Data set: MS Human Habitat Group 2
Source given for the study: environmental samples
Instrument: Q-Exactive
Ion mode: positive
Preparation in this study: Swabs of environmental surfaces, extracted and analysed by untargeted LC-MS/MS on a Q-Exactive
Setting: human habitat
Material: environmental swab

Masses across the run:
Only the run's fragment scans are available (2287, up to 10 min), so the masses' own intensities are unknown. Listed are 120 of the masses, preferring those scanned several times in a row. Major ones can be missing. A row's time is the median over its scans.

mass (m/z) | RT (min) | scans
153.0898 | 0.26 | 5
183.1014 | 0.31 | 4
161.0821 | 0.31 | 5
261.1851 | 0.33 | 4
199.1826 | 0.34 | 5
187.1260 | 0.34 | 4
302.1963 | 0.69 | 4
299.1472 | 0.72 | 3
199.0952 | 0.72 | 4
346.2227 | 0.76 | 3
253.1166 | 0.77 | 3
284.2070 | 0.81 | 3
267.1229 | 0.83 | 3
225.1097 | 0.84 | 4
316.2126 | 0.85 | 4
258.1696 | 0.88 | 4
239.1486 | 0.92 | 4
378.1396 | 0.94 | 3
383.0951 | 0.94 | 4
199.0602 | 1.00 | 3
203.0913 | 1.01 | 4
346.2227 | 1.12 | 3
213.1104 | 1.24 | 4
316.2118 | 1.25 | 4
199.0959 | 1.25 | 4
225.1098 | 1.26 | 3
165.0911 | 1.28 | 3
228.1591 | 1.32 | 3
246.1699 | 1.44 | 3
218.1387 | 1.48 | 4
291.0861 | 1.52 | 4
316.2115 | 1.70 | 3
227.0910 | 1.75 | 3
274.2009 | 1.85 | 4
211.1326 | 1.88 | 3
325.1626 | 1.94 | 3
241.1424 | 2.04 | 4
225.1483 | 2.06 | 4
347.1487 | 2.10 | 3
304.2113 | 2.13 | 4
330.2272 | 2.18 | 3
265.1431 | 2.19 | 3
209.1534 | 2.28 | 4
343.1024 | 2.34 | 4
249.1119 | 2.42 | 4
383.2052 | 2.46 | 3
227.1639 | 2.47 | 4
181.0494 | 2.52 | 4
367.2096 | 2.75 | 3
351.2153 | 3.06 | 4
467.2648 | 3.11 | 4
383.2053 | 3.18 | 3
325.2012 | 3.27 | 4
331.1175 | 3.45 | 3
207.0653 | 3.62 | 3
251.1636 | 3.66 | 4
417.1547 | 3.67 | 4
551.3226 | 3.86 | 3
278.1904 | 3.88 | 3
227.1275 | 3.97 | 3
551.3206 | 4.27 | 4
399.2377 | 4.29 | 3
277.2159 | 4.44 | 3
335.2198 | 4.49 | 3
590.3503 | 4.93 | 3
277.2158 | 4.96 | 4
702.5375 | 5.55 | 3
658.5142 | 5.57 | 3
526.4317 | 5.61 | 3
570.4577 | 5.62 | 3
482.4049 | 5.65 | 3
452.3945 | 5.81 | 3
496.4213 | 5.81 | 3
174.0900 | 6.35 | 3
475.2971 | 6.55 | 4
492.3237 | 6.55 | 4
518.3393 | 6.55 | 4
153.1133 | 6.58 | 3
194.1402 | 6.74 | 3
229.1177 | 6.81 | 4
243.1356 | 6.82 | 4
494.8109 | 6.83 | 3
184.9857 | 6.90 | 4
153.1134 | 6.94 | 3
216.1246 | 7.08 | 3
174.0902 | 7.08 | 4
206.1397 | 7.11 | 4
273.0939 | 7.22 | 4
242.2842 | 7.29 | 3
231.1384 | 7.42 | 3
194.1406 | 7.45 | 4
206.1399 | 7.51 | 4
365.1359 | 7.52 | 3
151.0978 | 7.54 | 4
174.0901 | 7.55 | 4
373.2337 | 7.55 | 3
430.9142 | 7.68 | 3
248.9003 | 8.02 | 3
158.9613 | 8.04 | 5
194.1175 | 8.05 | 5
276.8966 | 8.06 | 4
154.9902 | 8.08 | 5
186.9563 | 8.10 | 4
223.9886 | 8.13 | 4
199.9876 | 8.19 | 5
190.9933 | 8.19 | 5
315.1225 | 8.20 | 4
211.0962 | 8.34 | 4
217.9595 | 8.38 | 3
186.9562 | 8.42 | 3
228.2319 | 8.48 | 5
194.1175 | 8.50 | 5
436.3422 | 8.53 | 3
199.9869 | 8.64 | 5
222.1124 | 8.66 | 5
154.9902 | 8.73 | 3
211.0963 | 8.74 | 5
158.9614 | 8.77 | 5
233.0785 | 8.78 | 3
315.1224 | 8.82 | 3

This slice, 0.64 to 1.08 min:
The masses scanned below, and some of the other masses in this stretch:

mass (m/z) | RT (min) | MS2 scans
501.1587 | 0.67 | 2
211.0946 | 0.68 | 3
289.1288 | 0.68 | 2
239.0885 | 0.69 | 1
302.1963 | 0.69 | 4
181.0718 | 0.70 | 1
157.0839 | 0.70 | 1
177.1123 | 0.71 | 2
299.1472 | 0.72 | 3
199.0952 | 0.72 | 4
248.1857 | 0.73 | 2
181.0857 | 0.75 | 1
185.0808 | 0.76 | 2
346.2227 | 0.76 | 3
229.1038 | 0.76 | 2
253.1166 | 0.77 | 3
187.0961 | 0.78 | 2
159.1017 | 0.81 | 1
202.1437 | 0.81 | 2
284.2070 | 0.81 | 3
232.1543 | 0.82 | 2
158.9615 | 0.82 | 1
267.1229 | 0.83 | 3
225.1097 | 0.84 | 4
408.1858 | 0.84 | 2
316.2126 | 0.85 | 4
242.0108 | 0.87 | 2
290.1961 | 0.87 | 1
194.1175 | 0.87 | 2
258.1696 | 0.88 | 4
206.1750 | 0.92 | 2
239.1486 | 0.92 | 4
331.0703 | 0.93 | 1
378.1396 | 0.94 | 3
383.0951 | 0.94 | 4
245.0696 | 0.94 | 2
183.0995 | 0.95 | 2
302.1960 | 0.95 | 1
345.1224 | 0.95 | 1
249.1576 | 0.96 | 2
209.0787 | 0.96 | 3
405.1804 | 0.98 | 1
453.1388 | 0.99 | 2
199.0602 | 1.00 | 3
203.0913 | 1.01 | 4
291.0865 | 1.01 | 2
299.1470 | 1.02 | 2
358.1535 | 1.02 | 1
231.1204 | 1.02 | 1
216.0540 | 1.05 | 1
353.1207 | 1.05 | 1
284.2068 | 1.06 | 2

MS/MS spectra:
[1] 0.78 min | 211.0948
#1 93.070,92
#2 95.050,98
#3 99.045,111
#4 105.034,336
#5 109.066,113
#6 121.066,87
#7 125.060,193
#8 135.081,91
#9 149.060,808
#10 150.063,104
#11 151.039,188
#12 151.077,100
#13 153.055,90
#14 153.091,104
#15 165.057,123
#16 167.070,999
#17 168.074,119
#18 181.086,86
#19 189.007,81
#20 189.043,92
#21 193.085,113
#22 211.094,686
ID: Ion formula probably C9H16NaO4+. This spectrum alone may not be enough to confirm it.

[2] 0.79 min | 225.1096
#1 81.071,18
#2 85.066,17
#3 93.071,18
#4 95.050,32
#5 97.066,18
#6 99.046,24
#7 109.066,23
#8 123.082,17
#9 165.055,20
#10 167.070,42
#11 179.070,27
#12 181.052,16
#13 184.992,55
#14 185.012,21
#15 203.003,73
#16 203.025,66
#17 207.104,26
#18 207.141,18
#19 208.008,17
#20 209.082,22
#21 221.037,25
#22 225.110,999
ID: Ion formula probably C10H18NaO4+.

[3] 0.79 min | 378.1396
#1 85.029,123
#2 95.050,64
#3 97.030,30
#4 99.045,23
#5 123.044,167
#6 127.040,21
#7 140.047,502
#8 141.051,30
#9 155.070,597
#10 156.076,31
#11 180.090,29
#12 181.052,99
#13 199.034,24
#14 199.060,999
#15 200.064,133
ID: [M+NH4]+ of C15H20O10: Glucosyringic acid, COc1cc(C(=O)O)cc(OC)c1OC1OC(CO)C(O)C(O)C1O, or an isomer much like it. (p = 0.94). Class: Tannins.
Structure candidates for C15H20O10 [M+NH4]+, most likely first:
- Glucosyringic acid, COc1cc(C(=O)O)cc(OC)c1OC1OC(CO)C(O)C(O)C1O: 40%
- Benzoic acid + 1O, 2MeO, O-Hex, COc1cc(C(=O)OC2OC(CO)C(O)C(O)C2O)cc(OC)c1O: 12%
- not listed: 48%
Peak formulas, by exact mass:
- 85.029: C4H5O2+
- 95.050: C6H7O+
- 123.044: C7H7O2+
- 140.047: C7H8O3+•
- 155.070: C8H11O3+
- 199.060: C9H11O5+

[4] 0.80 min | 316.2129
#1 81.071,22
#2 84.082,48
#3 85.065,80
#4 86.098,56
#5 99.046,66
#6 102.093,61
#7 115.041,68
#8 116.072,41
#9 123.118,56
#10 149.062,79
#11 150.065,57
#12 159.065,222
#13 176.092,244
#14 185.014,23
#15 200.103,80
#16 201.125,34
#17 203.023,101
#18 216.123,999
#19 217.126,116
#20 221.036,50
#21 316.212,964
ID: Likely formula C16H29NO5 ([M+H]+, ion C16H30NO5+). A better scan would help confirm this. (p = 0.83).
Structure candidates for C16H29NO5 [M+H]+, most likely first:
- COC(=O)CCC(=O)OCCN1C(C)(C)CC(O)CC1(C)C: 40%
- C=C(CC(=O)OC)OOCCN1C(C)(C)CC(O)CC1(C)C: 5%
- COC(=O)CCC(=O)OCCN1C(C)(C)CCC(O)C1(C)C: 3%
- not listed: 52%
Peak formulas, by exact mass:
- 85.065: C5H9O+
- 159.065: C7H11O4+
- 176.092: C7H14NO4+
- 216.123: C10H18NO4+
- 316.212: C16H30NO5+ precursor

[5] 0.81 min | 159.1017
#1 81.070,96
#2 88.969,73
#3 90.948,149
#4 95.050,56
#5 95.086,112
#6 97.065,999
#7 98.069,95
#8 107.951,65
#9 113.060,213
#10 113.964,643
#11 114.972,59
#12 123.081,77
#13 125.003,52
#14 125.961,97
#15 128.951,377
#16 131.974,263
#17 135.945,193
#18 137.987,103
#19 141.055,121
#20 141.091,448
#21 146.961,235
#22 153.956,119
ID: Likely formula C8H14O3 ([M+H]+, ion C8H15O3+). Much of the strong signal is not assigned to this ion.

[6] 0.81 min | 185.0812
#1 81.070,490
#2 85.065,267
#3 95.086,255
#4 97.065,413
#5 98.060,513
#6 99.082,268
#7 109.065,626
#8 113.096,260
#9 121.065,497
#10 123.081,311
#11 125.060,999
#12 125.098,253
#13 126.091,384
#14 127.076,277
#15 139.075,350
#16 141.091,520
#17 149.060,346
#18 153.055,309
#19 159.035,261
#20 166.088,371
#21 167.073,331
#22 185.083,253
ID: Likely formula C9H12O4 ([M+H]+, ion C9H13O4+). (p = 0.79).
Structure candidates for C9H12O4 [M+H]+, most likely first:
- Vanylglycol, COc1cc(C(O)CO)ccc1O: 15%
- not listed: 85%
Peak formulas, by exact mass:
- 81.070: C6H9+
- 85.065: C5H9O+
- 95.086: C7H11+
- 97.065: C6H9O+
- 109.065: C7H9O+
- 113.096: C7H13O+
- 121.065: C8H9O+
- 125.060: C7H9O2+
- 127.076: C7H11O2+
- 139.075: C8H11O2+
- 141.091: C8H13O2+
- 149.060: C9H9O2+
- 153.055: C8H9O3+

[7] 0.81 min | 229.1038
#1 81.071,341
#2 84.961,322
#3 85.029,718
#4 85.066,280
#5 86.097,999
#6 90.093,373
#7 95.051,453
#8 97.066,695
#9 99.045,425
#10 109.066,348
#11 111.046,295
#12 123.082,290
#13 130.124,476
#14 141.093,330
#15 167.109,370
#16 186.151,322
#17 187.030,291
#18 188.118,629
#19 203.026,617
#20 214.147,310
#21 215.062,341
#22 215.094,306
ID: No formula scored well. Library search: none.

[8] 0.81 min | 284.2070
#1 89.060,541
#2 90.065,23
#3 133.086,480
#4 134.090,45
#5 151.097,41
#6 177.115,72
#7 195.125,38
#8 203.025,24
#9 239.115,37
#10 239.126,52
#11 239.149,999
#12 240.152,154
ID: [M+NH4]+ of C12H26O6; best candidate, uncertain: 3,6,9,12,15-Pentaoxaheptadecan-1-ol, CCOCCOCCOCCOCCOCCO. (p = 0.54). Class: Organooxygen compounds.
Structure candidates for C12H26O6 [M+NH4]+, most likely first:
- 3,6,9,12,15-Pentaoxaheptadecan-1-ol, CCOCCOCCOCCOCCOCCO: 54%
- not listed: 46%
Peak formulas, by exact mass:
- 89.060: C4H9O2+
- 133.086: C6H13O3+
- 151.097: C6H15O4+
- 239.149: C10H23O6+

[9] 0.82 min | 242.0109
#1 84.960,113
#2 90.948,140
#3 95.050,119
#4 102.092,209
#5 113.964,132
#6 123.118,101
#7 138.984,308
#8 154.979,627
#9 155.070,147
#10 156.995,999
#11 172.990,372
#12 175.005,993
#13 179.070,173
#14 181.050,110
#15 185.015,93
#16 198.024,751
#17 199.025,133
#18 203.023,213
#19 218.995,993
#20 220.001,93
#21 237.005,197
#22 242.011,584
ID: Probably not a sample metabolite as such: iron adduct ion, FeC8H12NO4+. (p = 0.91)

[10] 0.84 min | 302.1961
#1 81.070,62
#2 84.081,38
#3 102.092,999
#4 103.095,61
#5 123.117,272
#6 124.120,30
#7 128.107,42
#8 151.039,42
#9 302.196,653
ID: [M+H]+ of C15H27NO5; best candidate, uncertain: CC1(C)CC(OC(=O)CCC(=O)O)CC(C)(C)N1CCO. (p = 0.66).
Structure candidates for C15H27NO5 [M+H]+, most likely first:
- CC1(C)CC(OC(=O)CCC(=O)O)CC(C)(C)N1CCO: 66%
- CC1(C)CC(O)CC(C)(C)N1CCOC(=O)CCC(=O)O: 5%
- CCON1C(C)(C)CC(OC(=O)CCC(=O)O)CC1(C)C: 4%
- CC(O)N1C(C)(C)CC(OC(=O)CCC(=O)O)CC1(C)C: 3%
- not listed: 22%
Peak formulas, by exact mass:
- 81.070: C6H9+
- 102.092: C5H12NO+
- 123.117: C9H15+
- 128.107: C7H14NO+
- 151.039: C8H7O3+
- 302.196: C15H28NO5+ precursor

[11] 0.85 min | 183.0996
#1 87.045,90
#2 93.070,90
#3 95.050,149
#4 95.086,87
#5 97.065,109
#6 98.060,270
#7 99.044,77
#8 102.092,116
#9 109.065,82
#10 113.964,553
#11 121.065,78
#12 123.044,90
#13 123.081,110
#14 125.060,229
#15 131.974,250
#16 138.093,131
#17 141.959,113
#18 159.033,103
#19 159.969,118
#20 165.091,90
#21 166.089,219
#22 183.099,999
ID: Composition C6H11N6O+; not identified further. Possibly formed in the source.

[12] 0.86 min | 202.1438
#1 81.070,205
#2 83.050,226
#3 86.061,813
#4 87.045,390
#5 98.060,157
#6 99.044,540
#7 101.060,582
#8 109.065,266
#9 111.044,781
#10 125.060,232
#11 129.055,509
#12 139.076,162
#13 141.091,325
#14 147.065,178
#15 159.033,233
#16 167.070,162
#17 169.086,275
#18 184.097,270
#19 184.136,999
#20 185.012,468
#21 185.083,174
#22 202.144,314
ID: Likely formula C10H19NO3 ([M+H]+, ion C10H20NO3+). (p = 0.94).
Peak formulas, by exact mass:
- 81.070: C6H9+
- 83.050: C5H7O+
- 86.061: C4H8NO+
- 87.045: C4H7O2+
- 98.060: C5H8NO+
- 99.044: C5H7O2+
- 101.060: C5H9O2+
- 109.065: C7H9O+
- 111.044: C6H7O2+
- 125.060: C7H9O2+
- 129.055: C6H9O3+
- 139.076: C8H11O2+
- 141.091: C8H13O2+
- 202.144: C10H20NO3+ precursor

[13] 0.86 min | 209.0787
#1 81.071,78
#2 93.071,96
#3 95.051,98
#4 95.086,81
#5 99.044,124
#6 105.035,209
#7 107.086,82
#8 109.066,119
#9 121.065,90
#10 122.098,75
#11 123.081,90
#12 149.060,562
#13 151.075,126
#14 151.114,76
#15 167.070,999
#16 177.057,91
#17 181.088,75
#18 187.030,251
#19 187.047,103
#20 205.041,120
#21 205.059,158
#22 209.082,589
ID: Small ions: 107.086 C8H11+, 99.044 C5H7O2+, 95.086 C7H11+, 81.071 C6H9+. No formula scored well. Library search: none.

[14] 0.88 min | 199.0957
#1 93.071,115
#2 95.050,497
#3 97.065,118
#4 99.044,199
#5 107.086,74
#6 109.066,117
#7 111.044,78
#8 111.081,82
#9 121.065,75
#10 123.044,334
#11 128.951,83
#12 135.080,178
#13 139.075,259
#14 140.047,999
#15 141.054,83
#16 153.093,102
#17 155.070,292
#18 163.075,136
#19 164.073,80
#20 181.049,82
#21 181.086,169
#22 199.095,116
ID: Likely formula C10H14O4 ([M+H]+, ion C10H15O4+). A better scan would help confirm this. (p = 0.82).
Peak formulas, by exact mass:
- 95.050: C6H7O+
- 97.065: C6H9O+
- 99.044: C5H7O2+
- 107.086: C8H11+
- 111.044: C6H7O2+
- 111.081: C7H11O+
- 121.065: C8H9O+
- 123.044: C7H7O2+
- 139.075: C8H11O2+
- 140.047: C7H8O3+•
- 155.070: C8H11O3+
- 163.075: C10H11O2+
- 181.086: C10H13O3+
- 199.095: C10H15O4+ precursor

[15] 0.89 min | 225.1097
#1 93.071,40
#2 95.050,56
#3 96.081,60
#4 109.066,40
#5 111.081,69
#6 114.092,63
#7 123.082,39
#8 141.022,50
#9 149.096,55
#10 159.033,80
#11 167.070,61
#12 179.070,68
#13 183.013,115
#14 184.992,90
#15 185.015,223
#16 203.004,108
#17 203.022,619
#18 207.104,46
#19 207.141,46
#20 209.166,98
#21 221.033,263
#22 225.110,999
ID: Likely formula C10H18O4 ([M+Na]+, ion C10H18NaO4+). Much of the strong signal is not assigned to this ion.

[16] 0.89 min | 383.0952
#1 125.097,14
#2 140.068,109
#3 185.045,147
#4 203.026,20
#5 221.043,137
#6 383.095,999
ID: Elutes with scan 3, and the two masses fit one molecule, C15H20O10, as [M+NH4]+ there and [M+Na]+ here. That would make the ion C15H20NaO10+.
Structure candidates for C15H20O10 [M+Na]+, most likely first:
- Glucosyringic acid, COc1cc(C(=O)O)cc(OC)c1OC1OC(CO)C(O)C(O)C1O: 8%
- COc1cc(C(=O)OC2OC(CO)C(O)C(O)C2O)cc(O)c1OC: 6%
- Benzoic acid + 1O, 2MeO, O-Hex, COc1cc(C(=O)OC2OC(CO)C(O)C(O)C2O)cc(OC)c1O: 6%
- COc1cc(C(=O)O)c(OC)cc1OC1OC(CO)C(O)C(O)C1O (in silico): 3%
- not listed: 77%
Peak formulas, by exact mass:
- 185.045: C8H9O5+
- 221.043: C9H10NaO5+
- 383.095: C15H20NaO10+ precursor

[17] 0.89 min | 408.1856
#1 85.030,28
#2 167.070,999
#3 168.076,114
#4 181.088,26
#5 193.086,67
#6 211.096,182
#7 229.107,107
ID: Tentatively COc1cc(CC(O)CO)cc(OC)c1OC1OC(CO)C(O)C(O)C1O or a related isomer (C17H26O10, [M+NH4]+). (p = 0.53).
Peak formulas, by exact mass:
- 167.070: C9H11O3+
- 193.086: C11H13O3+
- 211.096: C11H15O4+
- 229.107: C11H17O5+

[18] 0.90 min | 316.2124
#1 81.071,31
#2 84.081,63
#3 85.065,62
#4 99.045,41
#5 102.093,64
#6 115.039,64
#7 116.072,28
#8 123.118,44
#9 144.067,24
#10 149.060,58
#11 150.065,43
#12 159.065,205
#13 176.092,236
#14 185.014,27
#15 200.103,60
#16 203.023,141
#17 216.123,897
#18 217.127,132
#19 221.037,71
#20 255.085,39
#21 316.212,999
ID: Likely formula C16H29NO5 ([M+H]+, ion C16H30NO5+). A better scan would help confirm this. (p = 0.90).
Structure candidates for C16H29NO5 [M+H]+, most likely first:
- COC(=O)CCC(=O)OCCN1C(C)(C)CC(O)CC1(C)C: 40%
- C=C(CC(=O)OC)OOCCN1C(C)(C)CC(O)CC1(C)C: 5%
- COC(=O)CCC(=O)OCCN1C(C)(C)CCC(O)C1(C)C: 3%
- not listed: 52%
Peak formulas, by exact mass:
- 84.081: C5H10N+
- 85.065: C5H9O+
- 115.039: C5H7O3+
- 149.060: C9H9O2+
- 159.065: C7H11O4+
- 176.092: C7H14NO4+
- 216.123: C10H18NO4+
- 316.212: C16H30NO5+ precursor

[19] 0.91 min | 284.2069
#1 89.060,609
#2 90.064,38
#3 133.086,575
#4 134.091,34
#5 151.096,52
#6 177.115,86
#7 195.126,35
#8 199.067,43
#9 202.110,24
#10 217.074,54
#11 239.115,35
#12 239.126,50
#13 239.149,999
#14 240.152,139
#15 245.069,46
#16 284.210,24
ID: [M+NH4]+ of C12H26O6; best candidate, uncertain: 3,6,9,12,15-Pentaoxaheptadecan-1-ol, CCOCCOCCOCCOCCOCCO. (p = 0.54). Class: Organooxygen compounds.
Structure candidates for C12H26O6 [M+NH4]+, most likely first:
- 3,6,9,12,15-Pentaoxaheptadecan-1-ol, CCOCCOCCOCCOCCOCCO: 54%
- not listed: 46%
Peak formulas, by exact mass:
- 89.060: C4H9O2+
- 133.086: C6H13O3+
- 151.096: C6H15O4+
- 239.149: C10H23O6+
- 284.210: C12H30NO6+ precursor

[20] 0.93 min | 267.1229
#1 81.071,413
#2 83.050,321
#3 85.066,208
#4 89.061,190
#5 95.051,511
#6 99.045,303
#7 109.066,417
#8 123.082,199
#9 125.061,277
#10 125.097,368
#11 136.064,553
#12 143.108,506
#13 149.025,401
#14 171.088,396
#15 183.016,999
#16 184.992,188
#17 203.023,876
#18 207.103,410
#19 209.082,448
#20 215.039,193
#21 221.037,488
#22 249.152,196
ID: Losses from the precursor: C2H4O2 to 207.103. Small ions: 99.045 C5H7O2+. No formula scored well. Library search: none.

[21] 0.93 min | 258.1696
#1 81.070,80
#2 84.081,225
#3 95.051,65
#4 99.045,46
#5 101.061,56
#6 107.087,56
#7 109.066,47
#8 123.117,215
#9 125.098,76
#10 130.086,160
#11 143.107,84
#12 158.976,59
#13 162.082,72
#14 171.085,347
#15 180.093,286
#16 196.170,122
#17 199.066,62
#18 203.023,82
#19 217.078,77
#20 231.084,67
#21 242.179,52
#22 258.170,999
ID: Ion formula probably C13H24NO4+.

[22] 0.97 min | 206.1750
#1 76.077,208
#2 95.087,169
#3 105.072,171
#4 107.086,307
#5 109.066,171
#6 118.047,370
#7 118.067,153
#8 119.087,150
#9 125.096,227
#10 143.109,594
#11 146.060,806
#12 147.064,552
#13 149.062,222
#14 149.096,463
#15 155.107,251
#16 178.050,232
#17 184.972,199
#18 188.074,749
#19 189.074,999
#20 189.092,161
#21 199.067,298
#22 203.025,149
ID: Ion formula probably C10H24NO3+. Much of the strong signal is not assigned to this ion.

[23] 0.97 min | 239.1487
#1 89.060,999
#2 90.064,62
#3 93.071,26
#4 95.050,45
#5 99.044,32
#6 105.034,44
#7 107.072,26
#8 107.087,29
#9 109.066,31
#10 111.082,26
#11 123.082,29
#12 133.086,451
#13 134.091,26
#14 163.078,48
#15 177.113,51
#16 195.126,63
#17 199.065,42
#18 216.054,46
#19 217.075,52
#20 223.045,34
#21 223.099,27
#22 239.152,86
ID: Tentatively pentaethylene glycol, OCCOCCOCCOCCOCCO or a related isomer (C10H22O6, [M+H]+). A better scan would help confirm this. (p = 0.54).
Structure candidates for C10H22O6 [M+H]+, most likely first:
- pentaethylene glycol, OCCOCCOCCOCCOCCO: 46%
- not listed: 54%
Peak formulas, by exact mass:
- 89.060: C4H9O2+
- 95.050: C6H7O+
- 105.034: C7H5O+
- 133.086: C6H13O3+
- 177.113: C8H17O4+

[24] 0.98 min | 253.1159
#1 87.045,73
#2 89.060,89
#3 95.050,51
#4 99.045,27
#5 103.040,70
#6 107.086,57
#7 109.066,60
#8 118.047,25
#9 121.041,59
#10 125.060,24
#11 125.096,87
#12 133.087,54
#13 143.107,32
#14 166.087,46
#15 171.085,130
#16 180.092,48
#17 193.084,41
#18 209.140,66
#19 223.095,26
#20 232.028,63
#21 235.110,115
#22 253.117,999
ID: Small ions: 143.107 C8H15O2+, 133.087 C6H13O3+, 125.060 C7H9O2+, 99.045 C5H7O2+, 95.050 C6H7O+, 89.060 C4H9O2+. No formula scored well. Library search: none.

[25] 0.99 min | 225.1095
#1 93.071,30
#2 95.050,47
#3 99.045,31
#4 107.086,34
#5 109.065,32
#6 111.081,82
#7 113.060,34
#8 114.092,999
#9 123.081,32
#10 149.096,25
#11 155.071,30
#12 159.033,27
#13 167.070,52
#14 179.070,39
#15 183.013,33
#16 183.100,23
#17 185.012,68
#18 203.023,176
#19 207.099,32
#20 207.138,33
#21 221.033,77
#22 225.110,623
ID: Ion formula probably C10H18NaO4+. A better scan would help confirm this. Much of the strong signal is not assigned to this ion.

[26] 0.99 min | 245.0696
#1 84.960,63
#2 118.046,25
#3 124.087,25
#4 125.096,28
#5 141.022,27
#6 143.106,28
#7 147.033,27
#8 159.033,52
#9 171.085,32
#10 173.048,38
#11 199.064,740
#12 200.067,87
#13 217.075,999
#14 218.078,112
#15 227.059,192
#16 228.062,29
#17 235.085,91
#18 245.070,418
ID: Likely metal adduct ion. (p = 0.85)

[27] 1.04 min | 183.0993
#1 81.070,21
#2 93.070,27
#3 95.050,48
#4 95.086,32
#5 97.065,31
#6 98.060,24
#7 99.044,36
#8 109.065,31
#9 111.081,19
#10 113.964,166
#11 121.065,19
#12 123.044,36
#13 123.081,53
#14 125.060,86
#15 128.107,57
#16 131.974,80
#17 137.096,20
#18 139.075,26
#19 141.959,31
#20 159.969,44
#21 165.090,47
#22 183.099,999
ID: Losses from the precursor: H2O to 165.090. Small ions: 125.060 C7H9O2+, 123.044 C7H7O2+, 111.081 C7H11O+, 109.065 C7H9O+. No formula scored well. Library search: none.

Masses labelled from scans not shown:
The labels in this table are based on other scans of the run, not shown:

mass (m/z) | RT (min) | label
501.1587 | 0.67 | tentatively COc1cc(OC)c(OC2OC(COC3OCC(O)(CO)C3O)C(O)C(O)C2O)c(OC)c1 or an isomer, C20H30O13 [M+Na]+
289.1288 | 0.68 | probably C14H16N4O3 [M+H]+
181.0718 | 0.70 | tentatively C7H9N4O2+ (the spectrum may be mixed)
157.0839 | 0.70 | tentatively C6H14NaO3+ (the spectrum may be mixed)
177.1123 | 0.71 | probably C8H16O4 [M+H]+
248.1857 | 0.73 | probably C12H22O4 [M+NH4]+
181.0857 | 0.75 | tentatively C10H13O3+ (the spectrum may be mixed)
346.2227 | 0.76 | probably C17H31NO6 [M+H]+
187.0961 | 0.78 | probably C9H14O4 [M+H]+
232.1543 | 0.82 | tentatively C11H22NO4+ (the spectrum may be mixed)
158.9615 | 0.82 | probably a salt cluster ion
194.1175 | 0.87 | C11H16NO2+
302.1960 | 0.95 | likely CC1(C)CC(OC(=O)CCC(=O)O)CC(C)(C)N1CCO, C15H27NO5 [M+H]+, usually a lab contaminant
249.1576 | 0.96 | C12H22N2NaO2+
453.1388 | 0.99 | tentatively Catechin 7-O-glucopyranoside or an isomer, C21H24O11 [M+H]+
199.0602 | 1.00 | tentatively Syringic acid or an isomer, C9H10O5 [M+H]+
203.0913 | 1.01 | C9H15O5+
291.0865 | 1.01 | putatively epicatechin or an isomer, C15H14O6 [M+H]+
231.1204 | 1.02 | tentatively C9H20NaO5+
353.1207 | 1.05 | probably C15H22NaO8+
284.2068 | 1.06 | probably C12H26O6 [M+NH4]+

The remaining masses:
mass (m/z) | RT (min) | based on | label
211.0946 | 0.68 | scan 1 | tentatively C9H16NaO4+
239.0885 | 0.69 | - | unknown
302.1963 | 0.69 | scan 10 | tentatively CC1(C)CC(OC(=O)CCC(=O)O)CC(C)(C)N1CCO, C15H27NO5 [M+H]+, usually a lab contaminant
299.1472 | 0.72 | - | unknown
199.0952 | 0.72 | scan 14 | probably C10H14O4 [M+H]+
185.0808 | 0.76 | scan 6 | probably C9H12O4 [M+H]+
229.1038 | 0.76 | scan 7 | unknown
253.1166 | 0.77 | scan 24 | unknown
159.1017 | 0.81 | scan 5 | probably C8H14O3 [M+H]+ (the spectrum may be mixed)
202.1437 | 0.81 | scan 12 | probably C10H19NO3 [M+H]+
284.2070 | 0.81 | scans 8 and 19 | tentatively 3,6,9,12,15-Pentaoxaheptadecan-1-ol, C12H26O6 [M+NH4]+, usually a lab contaminant
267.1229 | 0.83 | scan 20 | unknown
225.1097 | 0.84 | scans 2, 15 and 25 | probably C10H18O4 [M+Na]+ (the spectrum may be mixed)
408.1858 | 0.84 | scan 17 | tentatively COc1cc(CC(O)CO)cc(OC)c1OC1OC(CO)C(O)C(O)C1O or an isomer, C17H26O10 [M+NH4]+
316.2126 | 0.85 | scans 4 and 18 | probably C16H29NO5 [M+H]+
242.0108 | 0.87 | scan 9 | probably an iron adduct ion
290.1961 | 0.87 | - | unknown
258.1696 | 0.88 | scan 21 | tentatively C13H24NO4+
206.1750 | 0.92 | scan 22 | tentatively C10H24NO3+ (the spectrum may be mixed)
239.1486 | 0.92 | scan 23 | tentatively pentaethylene glycol or an isomer, C10H22O6 [M+H]+, usually a lab contaminant
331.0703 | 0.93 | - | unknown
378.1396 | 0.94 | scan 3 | Glucosyringic acid or an isomer, C15H20O10 [M+NH4]+
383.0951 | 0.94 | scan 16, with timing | probably [M+Na]+ of the molecule that gives 378.1396 (Glucosyringic acid or an isomer)
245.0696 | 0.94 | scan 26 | probably a metal adduct ion
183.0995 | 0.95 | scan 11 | probably C6H11N6O+
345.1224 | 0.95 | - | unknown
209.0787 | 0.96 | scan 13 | unknown
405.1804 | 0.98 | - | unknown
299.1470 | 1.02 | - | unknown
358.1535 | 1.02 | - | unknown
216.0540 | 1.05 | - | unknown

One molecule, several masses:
- At 0.94 min, 2 masses probably come from one molecule, Glucosyringic acid or an isomer (C15H20O10): 378.1396 [M+NH4]+ and 383.0951 [M+Na]+.